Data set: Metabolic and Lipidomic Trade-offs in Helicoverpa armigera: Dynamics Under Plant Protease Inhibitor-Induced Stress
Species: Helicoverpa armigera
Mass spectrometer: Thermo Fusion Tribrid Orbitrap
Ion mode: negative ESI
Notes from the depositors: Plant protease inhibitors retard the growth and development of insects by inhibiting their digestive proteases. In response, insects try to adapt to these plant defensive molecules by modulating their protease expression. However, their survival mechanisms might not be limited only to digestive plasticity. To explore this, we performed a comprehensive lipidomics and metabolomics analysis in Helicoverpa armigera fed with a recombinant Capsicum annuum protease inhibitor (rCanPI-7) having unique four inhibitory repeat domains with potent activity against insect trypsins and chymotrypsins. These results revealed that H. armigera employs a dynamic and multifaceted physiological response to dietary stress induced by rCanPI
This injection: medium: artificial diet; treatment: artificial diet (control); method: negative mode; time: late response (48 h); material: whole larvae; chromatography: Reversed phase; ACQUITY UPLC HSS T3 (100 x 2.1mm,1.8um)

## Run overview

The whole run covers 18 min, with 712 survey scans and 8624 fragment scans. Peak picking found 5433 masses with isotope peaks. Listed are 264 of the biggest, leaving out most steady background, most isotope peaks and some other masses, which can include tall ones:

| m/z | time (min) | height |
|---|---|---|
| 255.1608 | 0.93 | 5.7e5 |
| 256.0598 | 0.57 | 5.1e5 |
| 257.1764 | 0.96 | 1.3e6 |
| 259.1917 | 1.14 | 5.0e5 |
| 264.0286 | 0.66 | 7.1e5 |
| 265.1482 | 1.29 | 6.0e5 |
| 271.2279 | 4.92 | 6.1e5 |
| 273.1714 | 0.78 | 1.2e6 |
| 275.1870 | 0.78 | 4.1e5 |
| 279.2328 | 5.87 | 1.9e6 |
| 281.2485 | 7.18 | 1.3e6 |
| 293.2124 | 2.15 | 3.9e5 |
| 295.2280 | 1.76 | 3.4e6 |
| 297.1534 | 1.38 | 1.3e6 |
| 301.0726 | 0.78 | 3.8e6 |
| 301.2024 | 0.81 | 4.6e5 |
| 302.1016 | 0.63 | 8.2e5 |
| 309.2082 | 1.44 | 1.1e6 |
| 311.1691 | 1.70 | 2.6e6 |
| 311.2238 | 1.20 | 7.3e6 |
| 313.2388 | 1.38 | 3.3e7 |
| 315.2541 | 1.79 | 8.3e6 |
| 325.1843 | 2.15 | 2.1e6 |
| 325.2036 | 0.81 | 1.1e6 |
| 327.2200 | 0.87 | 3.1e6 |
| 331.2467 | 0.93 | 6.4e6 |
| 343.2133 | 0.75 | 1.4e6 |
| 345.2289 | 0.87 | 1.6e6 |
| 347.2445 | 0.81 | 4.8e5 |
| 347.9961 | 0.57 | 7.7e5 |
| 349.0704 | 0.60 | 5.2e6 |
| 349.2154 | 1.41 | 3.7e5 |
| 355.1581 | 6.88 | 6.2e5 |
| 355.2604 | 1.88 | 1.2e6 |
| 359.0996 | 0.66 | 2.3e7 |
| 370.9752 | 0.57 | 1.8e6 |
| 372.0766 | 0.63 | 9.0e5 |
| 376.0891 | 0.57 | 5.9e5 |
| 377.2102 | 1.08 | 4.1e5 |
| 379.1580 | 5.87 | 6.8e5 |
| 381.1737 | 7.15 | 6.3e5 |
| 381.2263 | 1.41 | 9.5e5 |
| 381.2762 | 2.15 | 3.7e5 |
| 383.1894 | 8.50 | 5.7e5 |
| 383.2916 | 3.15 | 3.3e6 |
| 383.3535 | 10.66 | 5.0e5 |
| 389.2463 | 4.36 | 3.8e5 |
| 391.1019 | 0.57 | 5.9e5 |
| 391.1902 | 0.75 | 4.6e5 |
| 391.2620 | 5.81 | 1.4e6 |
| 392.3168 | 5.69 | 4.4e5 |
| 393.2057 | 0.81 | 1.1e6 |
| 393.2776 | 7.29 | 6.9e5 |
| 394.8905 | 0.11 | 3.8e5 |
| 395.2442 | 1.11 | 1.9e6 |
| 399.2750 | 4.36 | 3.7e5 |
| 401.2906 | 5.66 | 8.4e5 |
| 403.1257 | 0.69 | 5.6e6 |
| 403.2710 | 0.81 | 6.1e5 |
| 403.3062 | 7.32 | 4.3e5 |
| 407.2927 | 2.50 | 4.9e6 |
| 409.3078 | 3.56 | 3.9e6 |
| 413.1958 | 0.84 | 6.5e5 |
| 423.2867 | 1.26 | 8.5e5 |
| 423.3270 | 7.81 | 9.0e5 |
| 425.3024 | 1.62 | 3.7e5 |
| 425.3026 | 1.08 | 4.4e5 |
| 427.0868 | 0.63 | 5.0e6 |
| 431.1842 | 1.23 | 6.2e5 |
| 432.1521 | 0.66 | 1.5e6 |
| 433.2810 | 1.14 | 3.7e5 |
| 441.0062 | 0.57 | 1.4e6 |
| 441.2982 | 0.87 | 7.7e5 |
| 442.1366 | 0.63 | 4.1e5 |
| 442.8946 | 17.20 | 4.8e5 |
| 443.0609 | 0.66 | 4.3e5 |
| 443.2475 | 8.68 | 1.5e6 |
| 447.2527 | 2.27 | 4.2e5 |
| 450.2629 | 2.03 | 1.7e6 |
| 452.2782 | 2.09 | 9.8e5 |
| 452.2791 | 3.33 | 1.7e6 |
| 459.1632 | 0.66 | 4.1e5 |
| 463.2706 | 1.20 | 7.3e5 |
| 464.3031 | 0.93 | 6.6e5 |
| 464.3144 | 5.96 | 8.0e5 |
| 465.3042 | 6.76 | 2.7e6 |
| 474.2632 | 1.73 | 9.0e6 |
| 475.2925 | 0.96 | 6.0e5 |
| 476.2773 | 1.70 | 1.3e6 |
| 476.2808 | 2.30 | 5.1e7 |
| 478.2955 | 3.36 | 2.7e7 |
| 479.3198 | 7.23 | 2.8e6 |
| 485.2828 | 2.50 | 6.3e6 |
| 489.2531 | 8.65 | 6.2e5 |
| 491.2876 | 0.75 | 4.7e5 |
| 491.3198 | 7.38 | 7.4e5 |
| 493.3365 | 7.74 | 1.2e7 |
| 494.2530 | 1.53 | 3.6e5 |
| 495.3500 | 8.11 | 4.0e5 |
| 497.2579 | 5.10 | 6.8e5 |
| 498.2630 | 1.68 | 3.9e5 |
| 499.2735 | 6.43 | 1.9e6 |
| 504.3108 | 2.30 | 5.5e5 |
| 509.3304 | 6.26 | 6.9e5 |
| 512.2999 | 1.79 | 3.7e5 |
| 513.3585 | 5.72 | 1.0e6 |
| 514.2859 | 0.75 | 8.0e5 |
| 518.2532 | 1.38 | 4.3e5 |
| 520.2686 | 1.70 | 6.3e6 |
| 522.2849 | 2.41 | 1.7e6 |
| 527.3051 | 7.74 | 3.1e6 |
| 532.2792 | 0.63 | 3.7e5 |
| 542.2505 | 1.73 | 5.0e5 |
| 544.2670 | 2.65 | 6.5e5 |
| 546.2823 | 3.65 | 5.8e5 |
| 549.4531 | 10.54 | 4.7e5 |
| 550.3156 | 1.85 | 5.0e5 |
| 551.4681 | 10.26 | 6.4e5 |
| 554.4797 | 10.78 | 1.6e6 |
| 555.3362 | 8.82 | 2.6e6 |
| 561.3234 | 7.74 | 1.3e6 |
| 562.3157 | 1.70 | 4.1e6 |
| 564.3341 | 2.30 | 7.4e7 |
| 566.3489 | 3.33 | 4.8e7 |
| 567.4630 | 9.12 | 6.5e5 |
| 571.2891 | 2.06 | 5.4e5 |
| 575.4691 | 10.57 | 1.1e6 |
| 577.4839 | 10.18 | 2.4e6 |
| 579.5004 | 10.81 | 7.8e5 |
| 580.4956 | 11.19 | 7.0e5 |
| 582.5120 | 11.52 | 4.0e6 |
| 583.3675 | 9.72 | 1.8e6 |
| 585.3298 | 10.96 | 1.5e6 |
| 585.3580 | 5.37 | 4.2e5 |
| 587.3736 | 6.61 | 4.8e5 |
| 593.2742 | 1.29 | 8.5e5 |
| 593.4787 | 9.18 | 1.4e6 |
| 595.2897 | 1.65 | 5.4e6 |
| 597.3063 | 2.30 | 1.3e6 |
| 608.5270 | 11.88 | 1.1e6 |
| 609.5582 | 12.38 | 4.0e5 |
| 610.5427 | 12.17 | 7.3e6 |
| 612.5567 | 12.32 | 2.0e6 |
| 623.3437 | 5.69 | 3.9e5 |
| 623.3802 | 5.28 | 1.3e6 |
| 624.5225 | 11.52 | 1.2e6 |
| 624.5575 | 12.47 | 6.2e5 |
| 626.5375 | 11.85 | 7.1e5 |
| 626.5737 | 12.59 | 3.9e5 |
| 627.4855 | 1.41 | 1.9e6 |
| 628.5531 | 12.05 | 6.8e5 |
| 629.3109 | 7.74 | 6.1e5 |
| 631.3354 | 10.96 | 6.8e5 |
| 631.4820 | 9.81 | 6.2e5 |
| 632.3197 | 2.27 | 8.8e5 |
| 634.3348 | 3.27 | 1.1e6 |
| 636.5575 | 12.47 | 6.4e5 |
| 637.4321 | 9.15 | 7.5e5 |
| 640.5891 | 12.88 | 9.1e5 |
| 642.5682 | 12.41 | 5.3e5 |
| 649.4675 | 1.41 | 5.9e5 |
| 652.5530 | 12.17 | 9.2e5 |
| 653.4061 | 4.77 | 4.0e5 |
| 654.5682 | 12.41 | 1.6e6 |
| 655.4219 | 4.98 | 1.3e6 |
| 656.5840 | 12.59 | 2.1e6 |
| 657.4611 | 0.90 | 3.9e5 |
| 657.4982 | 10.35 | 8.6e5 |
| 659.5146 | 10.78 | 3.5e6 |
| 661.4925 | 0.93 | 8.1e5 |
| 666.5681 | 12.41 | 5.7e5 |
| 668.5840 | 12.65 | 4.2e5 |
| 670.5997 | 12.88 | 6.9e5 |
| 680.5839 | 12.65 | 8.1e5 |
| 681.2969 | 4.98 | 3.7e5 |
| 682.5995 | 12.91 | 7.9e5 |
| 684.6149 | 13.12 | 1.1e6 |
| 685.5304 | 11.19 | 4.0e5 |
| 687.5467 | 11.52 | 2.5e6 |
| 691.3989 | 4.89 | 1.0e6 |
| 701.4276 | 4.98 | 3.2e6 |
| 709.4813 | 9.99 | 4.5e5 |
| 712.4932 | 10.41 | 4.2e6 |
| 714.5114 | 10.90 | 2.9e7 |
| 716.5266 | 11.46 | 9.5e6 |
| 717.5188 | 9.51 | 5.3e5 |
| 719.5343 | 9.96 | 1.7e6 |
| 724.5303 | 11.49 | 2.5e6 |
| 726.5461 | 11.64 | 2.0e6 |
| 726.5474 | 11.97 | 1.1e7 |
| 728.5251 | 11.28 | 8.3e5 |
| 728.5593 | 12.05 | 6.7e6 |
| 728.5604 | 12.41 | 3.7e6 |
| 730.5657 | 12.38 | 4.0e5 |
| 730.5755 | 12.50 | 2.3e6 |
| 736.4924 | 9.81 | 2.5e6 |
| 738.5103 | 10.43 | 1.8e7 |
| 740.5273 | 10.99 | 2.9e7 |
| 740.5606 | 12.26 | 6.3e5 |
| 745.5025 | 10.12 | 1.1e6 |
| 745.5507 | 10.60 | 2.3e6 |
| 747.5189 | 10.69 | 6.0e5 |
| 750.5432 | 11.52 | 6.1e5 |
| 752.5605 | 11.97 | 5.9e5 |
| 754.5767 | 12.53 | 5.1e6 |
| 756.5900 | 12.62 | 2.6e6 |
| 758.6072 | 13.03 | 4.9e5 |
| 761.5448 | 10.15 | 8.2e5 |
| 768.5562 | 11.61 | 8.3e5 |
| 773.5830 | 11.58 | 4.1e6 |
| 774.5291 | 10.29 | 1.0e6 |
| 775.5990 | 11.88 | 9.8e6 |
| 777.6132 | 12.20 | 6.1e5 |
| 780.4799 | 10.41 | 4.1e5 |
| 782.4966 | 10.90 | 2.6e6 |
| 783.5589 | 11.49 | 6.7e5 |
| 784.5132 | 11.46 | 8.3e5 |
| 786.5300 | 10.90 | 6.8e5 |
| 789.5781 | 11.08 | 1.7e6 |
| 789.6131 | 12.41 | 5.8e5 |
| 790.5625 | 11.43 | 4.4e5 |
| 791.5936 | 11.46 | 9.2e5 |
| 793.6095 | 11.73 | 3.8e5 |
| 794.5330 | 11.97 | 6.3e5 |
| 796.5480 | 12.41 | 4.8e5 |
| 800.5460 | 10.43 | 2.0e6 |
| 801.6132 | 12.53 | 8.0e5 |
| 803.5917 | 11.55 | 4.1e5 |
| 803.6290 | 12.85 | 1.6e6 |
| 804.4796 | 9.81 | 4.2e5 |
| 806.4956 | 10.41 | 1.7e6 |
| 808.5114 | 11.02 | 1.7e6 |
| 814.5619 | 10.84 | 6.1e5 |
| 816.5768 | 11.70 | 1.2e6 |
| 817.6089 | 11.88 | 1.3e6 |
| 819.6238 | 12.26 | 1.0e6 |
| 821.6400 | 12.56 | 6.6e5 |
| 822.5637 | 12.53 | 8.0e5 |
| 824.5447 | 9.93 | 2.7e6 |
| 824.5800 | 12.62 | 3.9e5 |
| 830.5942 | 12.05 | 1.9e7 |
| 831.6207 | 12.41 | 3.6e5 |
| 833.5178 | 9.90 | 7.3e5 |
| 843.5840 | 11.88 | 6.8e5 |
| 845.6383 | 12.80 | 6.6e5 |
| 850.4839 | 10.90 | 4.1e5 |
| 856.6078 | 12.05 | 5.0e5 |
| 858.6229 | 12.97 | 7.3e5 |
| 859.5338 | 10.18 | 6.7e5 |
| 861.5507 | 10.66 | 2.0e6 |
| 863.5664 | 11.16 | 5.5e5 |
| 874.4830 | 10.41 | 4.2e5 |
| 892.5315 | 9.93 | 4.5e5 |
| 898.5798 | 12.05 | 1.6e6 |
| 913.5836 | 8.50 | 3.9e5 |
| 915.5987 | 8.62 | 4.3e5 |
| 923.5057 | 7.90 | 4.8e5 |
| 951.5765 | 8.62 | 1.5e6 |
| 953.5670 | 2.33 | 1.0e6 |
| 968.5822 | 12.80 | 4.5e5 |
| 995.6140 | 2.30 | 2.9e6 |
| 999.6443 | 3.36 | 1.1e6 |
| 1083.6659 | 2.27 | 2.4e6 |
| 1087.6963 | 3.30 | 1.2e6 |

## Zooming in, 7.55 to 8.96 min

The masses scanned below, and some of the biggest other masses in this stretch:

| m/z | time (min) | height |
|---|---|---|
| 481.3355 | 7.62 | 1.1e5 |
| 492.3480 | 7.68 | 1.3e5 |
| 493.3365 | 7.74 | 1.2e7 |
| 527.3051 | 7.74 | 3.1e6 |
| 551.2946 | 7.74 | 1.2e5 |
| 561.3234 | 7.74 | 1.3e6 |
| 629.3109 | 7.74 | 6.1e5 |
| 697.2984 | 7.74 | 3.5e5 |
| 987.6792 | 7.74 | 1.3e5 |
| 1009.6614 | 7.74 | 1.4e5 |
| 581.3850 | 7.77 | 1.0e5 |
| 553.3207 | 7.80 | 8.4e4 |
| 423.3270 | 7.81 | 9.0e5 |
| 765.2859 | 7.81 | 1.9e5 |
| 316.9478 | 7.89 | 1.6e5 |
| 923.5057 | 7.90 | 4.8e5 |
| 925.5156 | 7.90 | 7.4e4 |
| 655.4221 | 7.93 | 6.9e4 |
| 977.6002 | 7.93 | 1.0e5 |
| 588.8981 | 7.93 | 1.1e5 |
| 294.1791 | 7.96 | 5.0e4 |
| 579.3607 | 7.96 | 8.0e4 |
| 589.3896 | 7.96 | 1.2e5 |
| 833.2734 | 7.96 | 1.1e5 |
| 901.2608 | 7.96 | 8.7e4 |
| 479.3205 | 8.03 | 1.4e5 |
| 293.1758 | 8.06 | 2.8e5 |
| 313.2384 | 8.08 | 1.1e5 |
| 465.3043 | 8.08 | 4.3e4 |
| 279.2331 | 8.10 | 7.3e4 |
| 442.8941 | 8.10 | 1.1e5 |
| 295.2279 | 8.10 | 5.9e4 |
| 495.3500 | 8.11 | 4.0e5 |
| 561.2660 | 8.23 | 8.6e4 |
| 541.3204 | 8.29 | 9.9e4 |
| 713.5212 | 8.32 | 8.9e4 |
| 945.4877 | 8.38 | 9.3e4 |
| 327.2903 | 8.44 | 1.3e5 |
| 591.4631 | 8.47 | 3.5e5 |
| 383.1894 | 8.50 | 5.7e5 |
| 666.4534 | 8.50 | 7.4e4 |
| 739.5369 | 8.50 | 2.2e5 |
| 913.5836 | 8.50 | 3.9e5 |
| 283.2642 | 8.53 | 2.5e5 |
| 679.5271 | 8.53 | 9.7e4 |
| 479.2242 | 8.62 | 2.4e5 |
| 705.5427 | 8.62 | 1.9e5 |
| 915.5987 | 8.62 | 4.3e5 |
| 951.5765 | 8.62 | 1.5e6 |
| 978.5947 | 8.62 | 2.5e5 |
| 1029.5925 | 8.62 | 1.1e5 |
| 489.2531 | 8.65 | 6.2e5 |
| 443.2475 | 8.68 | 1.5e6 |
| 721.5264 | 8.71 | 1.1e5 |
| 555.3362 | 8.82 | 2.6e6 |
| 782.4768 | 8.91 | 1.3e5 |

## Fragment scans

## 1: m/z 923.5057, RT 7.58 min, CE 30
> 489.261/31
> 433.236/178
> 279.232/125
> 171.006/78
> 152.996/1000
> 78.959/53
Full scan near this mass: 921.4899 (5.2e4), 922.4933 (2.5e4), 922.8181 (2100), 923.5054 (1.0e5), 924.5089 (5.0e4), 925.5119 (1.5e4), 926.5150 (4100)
Level 3: C45H82O15P2 | [M-H]- | *OCC(O)COP(=O)(O)OCC(O)COP(=O)(O)OCC(O)CO* with * = 2 chains, 36:4 in total or isomer. Sum composition; the individual chains are not resolved.
Peaks:
  78.959 O3P-
  152.996 C3H6O5P-
  171.006 C3H8O6P-
  279.232 C18H31O2-

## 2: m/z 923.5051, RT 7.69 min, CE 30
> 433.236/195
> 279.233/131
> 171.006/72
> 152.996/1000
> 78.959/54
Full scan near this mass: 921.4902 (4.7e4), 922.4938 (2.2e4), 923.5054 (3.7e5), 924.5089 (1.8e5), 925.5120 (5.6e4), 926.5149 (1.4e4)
C45H82O15P2, [M-H]-: *OCC(O)COP(=O)(O)OCC(O)COP(=O)(O)OCC(O)CO* with * = 2 chains, 36:4 in total or an isomer (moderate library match).
Peaks:
  78.959 O3P-
  152.996 C3H6O5P-
  171.006 C3H8O6P-
  279.233 C18H31O2-

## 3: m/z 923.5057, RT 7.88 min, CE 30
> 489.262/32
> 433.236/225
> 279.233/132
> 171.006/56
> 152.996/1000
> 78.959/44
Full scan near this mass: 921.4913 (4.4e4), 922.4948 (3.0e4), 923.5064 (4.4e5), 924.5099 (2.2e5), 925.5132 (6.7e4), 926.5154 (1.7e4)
C45H82O15P2, seen as [M-H]-: *OCC(O)COP(=O)(O)OCC(O)COP(=O)(O)OCC(O)CO* with * = 2 chains, 36:4 in total.
Peaks:
  78.959 O3P-
  152.996 C3H6O5P-
  171.006 C3H8O6P-
  279.233 C18H31O2-

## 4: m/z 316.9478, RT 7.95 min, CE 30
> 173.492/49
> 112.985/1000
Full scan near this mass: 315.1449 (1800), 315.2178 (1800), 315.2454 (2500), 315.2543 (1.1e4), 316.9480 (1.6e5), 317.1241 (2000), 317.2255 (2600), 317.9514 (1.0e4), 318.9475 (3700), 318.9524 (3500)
Reads as inorganic or metal-containing ion. This scan alone may not settle the call. Estimated probability 0.78.

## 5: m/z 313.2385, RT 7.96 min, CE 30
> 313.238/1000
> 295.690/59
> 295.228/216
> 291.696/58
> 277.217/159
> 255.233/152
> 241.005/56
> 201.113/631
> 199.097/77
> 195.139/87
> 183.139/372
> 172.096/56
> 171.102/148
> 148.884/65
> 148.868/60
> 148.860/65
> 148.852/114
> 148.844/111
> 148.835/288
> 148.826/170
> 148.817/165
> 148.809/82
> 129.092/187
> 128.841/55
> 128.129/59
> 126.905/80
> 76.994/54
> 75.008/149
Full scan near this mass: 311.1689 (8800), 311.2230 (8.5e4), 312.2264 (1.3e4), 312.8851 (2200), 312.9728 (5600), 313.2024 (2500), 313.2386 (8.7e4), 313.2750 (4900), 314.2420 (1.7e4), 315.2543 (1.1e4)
Likely the lipid FA 18:1;O2 (C18H34O4, [M-H]-). Estimated probability 0.72.
Peaks:
  75.008 C2H3O3-
  129.092 C7H13O2-
  171.102 C9H15O3-
  183.139 C11H19O2-
  195.139 C12H19O2-
  199.097 C10H15O4-
  201.113 C10H17O4-
  255.233 C16H31O2-
  277.217 C18H29O2-
  295.228 C18H31O3-
  313.238 C18H33O4- precursor

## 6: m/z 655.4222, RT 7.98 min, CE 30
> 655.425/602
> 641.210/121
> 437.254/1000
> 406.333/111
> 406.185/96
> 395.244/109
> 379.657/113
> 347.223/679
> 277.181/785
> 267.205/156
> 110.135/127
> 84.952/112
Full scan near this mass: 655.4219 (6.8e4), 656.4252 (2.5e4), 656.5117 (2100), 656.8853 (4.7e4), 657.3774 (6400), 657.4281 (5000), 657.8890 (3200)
[M-H]- of C39H60O8; a weak lead is CC(C)(C)c1cc(CCC(=O)OCC(CO)(CO)COC(=O)CCc2cc(C(C)(C)C)c(O)c(C(C)(C)C)c2)cc(C(C)(C)C)c1O or something close to it. Estimated probability 0.52. Likely class: Benzene and substituted derivatives.
Candidates for C39H60O8 [M-H]-, with the chance of each:
  CC(C)(C)c1cc(CCC(=O)OCC(CO)(CO)COC(=O)CCc2cc(C(C)(C)C)c(O)c(C(C)(C)C)c2)cc(C(C)(C)C)c1O, p=0.37
  none of these, p=0.63
Peaks:
  277.181 C17H25O3-
  347.223 C21H31O4-
  395.244 C22H35O6-
  437.254 C24H37O7-
  655.425 C39H59O8- precursor

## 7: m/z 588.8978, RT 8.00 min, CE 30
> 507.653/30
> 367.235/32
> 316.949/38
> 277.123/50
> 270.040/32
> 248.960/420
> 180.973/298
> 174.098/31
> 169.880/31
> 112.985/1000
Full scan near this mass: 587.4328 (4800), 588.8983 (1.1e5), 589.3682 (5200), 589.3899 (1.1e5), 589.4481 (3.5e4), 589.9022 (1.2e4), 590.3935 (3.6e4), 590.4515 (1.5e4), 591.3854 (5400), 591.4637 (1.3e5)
Reads as inorganic or metal-containing ion. Estimated probability 0.80. The spectrum may be mixed.

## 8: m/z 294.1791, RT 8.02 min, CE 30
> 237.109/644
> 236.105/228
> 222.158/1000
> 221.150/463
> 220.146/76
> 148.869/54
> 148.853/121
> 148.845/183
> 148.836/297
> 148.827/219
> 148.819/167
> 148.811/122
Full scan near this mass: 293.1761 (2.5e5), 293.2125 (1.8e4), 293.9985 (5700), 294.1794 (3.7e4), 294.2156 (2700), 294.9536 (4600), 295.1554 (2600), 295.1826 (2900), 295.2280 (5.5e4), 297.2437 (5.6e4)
Ion formula C17H25O4-; adduct and structure open. The selected precursor is its M+1 isotope peak.

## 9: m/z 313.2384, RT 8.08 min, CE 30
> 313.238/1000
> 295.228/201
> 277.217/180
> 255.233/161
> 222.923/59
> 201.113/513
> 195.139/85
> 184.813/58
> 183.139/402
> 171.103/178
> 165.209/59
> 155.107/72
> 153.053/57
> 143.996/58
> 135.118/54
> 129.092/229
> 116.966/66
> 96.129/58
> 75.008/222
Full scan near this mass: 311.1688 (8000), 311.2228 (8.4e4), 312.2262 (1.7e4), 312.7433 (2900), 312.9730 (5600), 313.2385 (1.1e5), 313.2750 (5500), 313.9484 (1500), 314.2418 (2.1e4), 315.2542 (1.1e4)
Ion formula C18H33O4-; adduct and structure open. Estimated probability 1.00. Likely class: Fatty Acyls. Possibly formed in the source.
Peaks:
  75.008 C2H3O3-
  129.092 C7H13O2-
  135.118 C10H15-
  155.107 C9H15O2-
  171.103 C9H15O3-
  183.139 C11H19O2-
  195.139 C12H19O2-
  201.113 C10H17O4-
  255.233 C16H31O2-
  277.217 C18H29O2-
  295.228 C18H31O3-
  313.238 C18H33O4- precursor

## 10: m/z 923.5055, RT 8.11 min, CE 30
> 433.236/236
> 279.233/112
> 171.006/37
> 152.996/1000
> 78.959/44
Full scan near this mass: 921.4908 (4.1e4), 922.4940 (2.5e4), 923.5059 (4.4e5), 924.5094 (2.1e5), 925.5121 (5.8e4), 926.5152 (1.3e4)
[M-H]- of C45H82O15P2: DLCL 36:4, CCCCCC=CC=CCCCCCCCCC(=O)OCC(O)COP(=O)(O)OCC(O)COP(=O)(O)OCC(O)COC(=O)CCCCCCCCC=CC=CCCCCC, or an isomer much like it. Estimated probability 0.99. Likely class: Glycerophospholipids.
Candidates for C45H82O15P2 [M-H]-, with the chance of each:
  DLCL 36:4, CCCCCC=CC=CCCCCCCCCC(=O)OCC(O)COP(=O)(O)OCC(O)COP(=O)(O)OCC(O)COC(=O)CCCCCCCCC=CC=CCCCCC, p=0.42
  none of these, p=0.58
Peaks:
  78.959 O3P-
  152.996 C3H6O5P-
  279.233 C18H31O2-

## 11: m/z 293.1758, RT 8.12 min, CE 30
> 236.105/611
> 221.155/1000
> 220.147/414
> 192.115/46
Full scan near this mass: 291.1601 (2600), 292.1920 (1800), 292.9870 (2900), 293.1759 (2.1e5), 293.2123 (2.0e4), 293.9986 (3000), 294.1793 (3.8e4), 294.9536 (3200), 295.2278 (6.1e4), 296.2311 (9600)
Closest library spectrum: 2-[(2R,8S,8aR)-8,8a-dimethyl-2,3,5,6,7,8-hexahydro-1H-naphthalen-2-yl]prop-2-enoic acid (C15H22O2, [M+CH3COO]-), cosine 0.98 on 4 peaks; too weak to name it. Tentative formulas, best first: C17H25O4-, score 0.90.

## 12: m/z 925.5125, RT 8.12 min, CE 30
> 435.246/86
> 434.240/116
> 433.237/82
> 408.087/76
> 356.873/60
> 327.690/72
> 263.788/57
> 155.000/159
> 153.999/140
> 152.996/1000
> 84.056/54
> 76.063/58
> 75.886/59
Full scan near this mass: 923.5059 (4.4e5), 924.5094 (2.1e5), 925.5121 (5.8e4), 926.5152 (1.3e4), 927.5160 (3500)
[M-H]- of C45H82O15P2: DLCL 36:4, CCCCCC=CC=CCCCCCCCCC(=O)OCC(O)COP(=O)(O)OCC(O)COP(=O)(O)OCC(O)COC(=O)CCCCCCCCC=CC=CCCCCC, or an isomer much like it. Estimated probability 0.92. Likely class: Glycerophospholipids. The selected precursor is its M+2 isotope peak.

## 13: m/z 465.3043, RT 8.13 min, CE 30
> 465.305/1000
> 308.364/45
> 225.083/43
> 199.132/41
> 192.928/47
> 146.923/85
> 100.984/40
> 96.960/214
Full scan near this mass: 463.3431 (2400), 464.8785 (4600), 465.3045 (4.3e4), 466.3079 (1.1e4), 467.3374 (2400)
Ion formula C27H45O4S-; adduct and structure open. This scan alone may not settle the call.

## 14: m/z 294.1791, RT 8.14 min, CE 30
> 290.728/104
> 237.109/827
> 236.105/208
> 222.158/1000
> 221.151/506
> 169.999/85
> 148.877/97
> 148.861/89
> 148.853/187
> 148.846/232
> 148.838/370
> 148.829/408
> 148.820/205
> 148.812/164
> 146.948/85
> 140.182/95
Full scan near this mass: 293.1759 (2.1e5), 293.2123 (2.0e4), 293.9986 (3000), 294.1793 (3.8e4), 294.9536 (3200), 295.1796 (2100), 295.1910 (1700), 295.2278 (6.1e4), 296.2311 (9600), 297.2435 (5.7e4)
Ion formula C17H25O4-; adduct and structure open. The selected precursor is its M+1 isotope peak.

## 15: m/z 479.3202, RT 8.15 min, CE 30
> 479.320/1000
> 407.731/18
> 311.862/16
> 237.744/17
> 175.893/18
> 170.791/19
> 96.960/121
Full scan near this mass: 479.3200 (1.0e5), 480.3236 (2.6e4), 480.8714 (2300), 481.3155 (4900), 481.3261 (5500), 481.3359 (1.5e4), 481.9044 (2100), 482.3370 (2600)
[M-H]- of C28H48O4S; a weak lead is CC(C)C(C)CCC(C)C1CCC2C3CC=C4CC(OS(=O)(=O)O)CCC4(C)C3CCC12C or something close to it. Estimated probability 0.63. Likely class: Steroids and steroid derivatives.
Candidates for C28H48O4S [M-H]-, with the chance of each:
  CC(C)C(C)CCC(C)C1CCC2C3CC=C4CC(OS(=O)(=O)O)CCC4(C)C3CCC12C, p=0.20
  CC(C)CCCC(C)C1CCC2C1(C)CCC1C3(C)CCC(OS(=O)(=O)O)CC3=CCC12C, p=0.07
  C=C(CCC(C)C1CCC2C3CCC4CC(OS(=O)(=O)O)CCC4(C)C3CCC12C)C(C)C, p=0.05
  CC1CCC2(C)C(=CCC3C2CCC2(C)C(C(C)CCC(OS(=O)(=O)O)C(C)C)CCC32)C1, p=0.05
  none of these, p=0.63
Peaks:
  96.960 HO4S-
  479.320 C28H47O4S- precursor

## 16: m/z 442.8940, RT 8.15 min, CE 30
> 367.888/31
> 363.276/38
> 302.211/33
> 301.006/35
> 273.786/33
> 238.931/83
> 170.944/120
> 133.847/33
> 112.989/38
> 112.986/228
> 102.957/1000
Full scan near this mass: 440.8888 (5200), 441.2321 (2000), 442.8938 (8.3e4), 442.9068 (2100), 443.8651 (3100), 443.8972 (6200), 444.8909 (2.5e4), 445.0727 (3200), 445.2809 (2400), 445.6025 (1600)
Reads as inorganic or metal-containing ion. Estimated probability 0.80.

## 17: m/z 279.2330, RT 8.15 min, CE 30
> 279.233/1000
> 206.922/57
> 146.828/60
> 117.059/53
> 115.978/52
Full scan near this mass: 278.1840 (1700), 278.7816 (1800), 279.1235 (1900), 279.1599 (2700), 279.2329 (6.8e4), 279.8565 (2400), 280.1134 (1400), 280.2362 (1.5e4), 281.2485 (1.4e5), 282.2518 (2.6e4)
Best ion formula, uncertain: C18H31O2-.

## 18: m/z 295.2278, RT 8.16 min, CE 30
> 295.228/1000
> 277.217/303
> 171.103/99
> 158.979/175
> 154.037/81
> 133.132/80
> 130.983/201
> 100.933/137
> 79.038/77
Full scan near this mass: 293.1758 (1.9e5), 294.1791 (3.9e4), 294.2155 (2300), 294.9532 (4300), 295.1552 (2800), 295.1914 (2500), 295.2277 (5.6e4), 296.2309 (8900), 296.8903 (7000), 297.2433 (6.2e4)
Ion formula C18H31O3-; adduct and structure open.

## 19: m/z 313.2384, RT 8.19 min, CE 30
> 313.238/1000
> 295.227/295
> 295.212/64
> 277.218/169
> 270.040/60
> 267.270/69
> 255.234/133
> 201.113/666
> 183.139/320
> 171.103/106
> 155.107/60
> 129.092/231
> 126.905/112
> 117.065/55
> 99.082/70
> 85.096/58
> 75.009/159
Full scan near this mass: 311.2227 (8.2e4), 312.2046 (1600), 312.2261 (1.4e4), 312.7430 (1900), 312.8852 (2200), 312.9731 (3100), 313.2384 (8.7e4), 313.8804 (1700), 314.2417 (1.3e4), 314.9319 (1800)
Ion formula C18H33O4-; adduct and structure open. Estimated probability 1.00. Likely class: Fatty Acyls.
Peaks:
  75.009 C2H3O3-
  99.082 C6H11O-
  129.092 C7H13O2-
  155.107 C9H15O2-
  171.103 C9H15O3-
  183.139 C11H19O2-
  201.113 C10H17O4-
  255.234 C16H31O2-
  277.218 C18H29O2-
  295.227 C18H31O3-
  313.238 C18H33O4- precursor

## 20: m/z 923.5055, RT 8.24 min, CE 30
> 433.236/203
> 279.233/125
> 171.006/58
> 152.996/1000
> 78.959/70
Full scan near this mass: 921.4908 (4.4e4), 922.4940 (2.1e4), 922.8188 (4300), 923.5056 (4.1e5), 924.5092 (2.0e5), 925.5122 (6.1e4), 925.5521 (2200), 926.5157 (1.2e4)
C45H82O15P2, [M-H]-: *OCC(O)COP(=O)(O)OCC(O)COP(=O)(O)OCC(O)CO* with * = 2 chains, 36:4 in total or an isomer (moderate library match).
Peaks:
  78.959 O3P-
  152.996 C3H6O5P-
  171.006 C3H8O6P-
  279.233 C18H31O2-

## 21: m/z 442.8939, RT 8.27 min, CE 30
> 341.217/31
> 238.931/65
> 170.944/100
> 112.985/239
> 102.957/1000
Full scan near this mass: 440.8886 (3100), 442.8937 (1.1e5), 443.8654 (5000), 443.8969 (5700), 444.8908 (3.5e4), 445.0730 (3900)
Reads as inorganic or metal-containing ion. Estimated probability 0.80.

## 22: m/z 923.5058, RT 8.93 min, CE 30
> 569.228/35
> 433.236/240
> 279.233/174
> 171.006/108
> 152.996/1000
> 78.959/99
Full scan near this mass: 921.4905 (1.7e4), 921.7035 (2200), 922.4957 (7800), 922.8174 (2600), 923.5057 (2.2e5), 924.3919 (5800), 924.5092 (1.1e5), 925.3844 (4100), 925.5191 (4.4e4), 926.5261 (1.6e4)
C45H82O15P2, [M-H]-: *OCC(O)COP(=O)(O)OCC(O)COP(=O)(O)OCC(O)CO* with * = 2 chains, 36:4 in total or an isomer (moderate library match).
Peaks:
  78.959 O3P-
  152.996 C3H6O5P-
  171.006 C3H8O6P-
  279.233 C18H31O2-

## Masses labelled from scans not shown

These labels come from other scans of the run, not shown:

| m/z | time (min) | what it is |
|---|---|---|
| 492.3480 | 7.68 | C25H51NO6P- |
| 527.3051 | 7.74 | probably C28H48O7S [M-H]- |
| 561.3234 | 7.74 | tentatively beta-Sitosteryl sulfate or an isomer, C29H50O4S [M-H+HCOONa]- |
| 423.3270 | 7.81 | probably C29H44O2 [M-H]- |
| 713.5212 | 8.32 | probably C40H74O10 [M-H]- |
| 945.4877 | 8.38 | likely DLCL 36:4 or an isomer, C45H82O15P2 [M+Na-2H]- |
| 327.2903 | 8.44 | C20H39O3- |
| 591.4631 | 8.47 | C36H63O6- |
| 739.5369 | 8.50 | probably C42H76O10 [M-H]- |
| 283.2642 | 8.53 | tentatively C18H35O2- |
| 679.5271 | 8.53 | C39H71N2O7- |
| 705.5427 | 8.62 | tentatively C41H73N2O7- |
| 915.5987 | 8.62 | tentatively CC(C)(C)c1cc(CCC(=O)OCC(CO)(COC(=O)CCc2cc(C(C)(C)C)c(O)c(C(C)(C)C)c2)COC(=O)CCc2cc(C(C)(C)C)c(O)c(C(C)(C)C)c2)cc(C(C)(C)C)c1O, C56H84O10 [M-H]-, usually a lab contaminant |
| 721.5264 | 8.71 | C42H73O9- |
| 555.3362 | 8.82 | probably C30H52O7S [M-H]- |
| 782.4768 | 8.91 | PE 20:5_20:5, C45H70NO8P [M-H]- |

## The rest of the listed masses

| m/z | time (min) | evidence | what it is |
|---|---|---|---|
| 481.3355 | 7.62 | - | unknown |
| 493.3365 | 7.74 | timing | probably [M-H]- of the molecule that gives 561.3234 (tentatively beta-Sitosteryl sulfate or an isomer) |
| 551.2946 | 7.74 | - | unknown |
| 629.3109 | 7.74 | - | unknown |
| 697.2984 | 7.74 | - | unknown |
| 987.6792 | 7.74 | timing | probably [2M-H]- of the molecule that gives 561.3234 (tentatively beta-Sitosteryl sulfate or an isomer) |
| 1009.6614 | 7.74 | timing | probably [2M+Na-2H]- of the molecule that gives 561.3234 (tentatively beta-Sitosteryl sulfate or an isomer) |
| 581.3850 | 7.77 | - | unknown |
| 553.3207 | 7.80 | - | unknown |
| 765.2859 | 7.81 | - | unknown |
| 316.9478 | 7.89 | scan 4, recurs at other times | probably an inorganic or metal-containing ion (perhaps background, or a peak's tail) |
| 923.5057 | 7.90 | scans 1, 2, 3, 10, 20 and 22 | DLCL 36:4 or an isomer, C45H82O15P2 [M-H]- |
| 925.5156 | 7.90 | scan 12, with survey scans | probably an isotope peak of 923.5057 |
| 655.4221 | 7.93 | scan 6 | tentatively CC(C)(C)c1cc(CCC(=O)OCC(CO)(CO)COC(=O)CCc2cc(C(C)(C)C)c(O)c(C(C)(C)C)c2)cc(C(C)(C)C)c1O or an isomer, C39H60O8 [M-H]-, usually a lab contaminant |
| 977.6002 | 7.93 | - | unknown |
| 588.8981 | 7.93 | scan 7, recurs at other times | probably an inorganic or metal-containing ion (perhaps background, or a peak's tail) |
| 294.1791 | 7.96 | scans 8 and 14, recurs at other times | perhaps an isotope peak of C17H25O4- (perhaps background, or a peak's tail) |
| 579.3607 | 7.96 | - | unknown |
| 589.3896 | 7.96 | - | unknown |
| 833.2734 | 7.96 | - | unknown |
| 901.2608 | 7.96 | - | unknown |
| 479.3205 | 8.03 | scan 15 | tentatively CC(C)C(C)CCC(C)C1CCC2C3CC=C4CC(OS(=O)(=O)O)CCC4(C)C3CCC12C or an isomer, C28H48O4S [M-H]- |
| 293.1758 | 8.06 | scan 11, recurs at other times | unknown (perhaps background, or a peak's tail) |
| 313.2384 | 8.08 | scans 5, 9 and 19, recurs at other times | likely FA 18:1;O2, C18H34O4 [M-H]- (perhaps background, or a peak's tail) |
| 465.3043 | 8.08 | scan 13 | probably C27H45O4S- |
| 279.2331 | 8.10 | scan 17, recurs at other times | tentatively C18H31O2- (perhaps background, or a peak's tail) |
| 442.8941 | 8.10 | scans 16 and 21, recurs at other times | probably an inorganic or metal-containing ion (perhaps background, or a peak's tail) |
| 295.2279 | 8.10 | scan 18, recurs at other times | probably C18H31O3- (perhaps background, or a peak's tail) |
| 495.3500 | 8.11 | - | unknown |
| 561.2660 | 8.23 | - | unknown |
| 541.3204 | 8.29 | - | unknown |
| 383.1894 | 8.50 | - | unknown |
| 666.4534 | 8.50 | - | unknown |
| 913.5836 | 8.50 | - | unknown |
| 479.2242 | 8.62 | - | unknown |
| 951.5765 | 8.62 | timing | probably [M+Cl]- of the molecule that gives 915.5987 (C56H84O10), usually a lab contaminant |
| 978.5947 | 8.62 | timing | probably [M+NO3]- of the molecule that gives 915.5987 (C56H84O10), usually a lab contaminant |
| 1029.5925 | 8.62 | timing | probably [M+CF3COO]- of the molecule that gives 915.5987 (C56H84O10), usually a lab contaminant |
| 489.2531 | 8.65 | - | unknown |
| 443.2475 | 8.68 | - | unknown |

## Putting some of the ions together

- At 7.74 min, 4 masses probably come from one molecule, tentatively beta-Sitosteryl sulfate or an isomer (C29H50O4S): 561.3234 [M-H+HCOONa]-, 493.3365 [M-H]-, 987.6792 [2M-H]- and 1009.6614 [2M+Na-2H]-.
- At 8.62 min, 4 masses probably come from one molecule, tentatively CC(C)(C)c1cc(CCC(=O)OCC(CO)(COC(=O)CCc2cc(C(C)(C)C)c(O)c(C(C)(C)C)c2)COC(=O)CCc2cc(C(C)(C)C)c(O)c(C(C)(C)C)c2)cc(C(C)(C)C)c1O (C56H84O10), usually a lab contaminant: 915.5987 [M-H]-, 951.5765 [M+Cl]-, 978.5947 [M+NO3]- and 1029.5925 [M+CF3COO]-.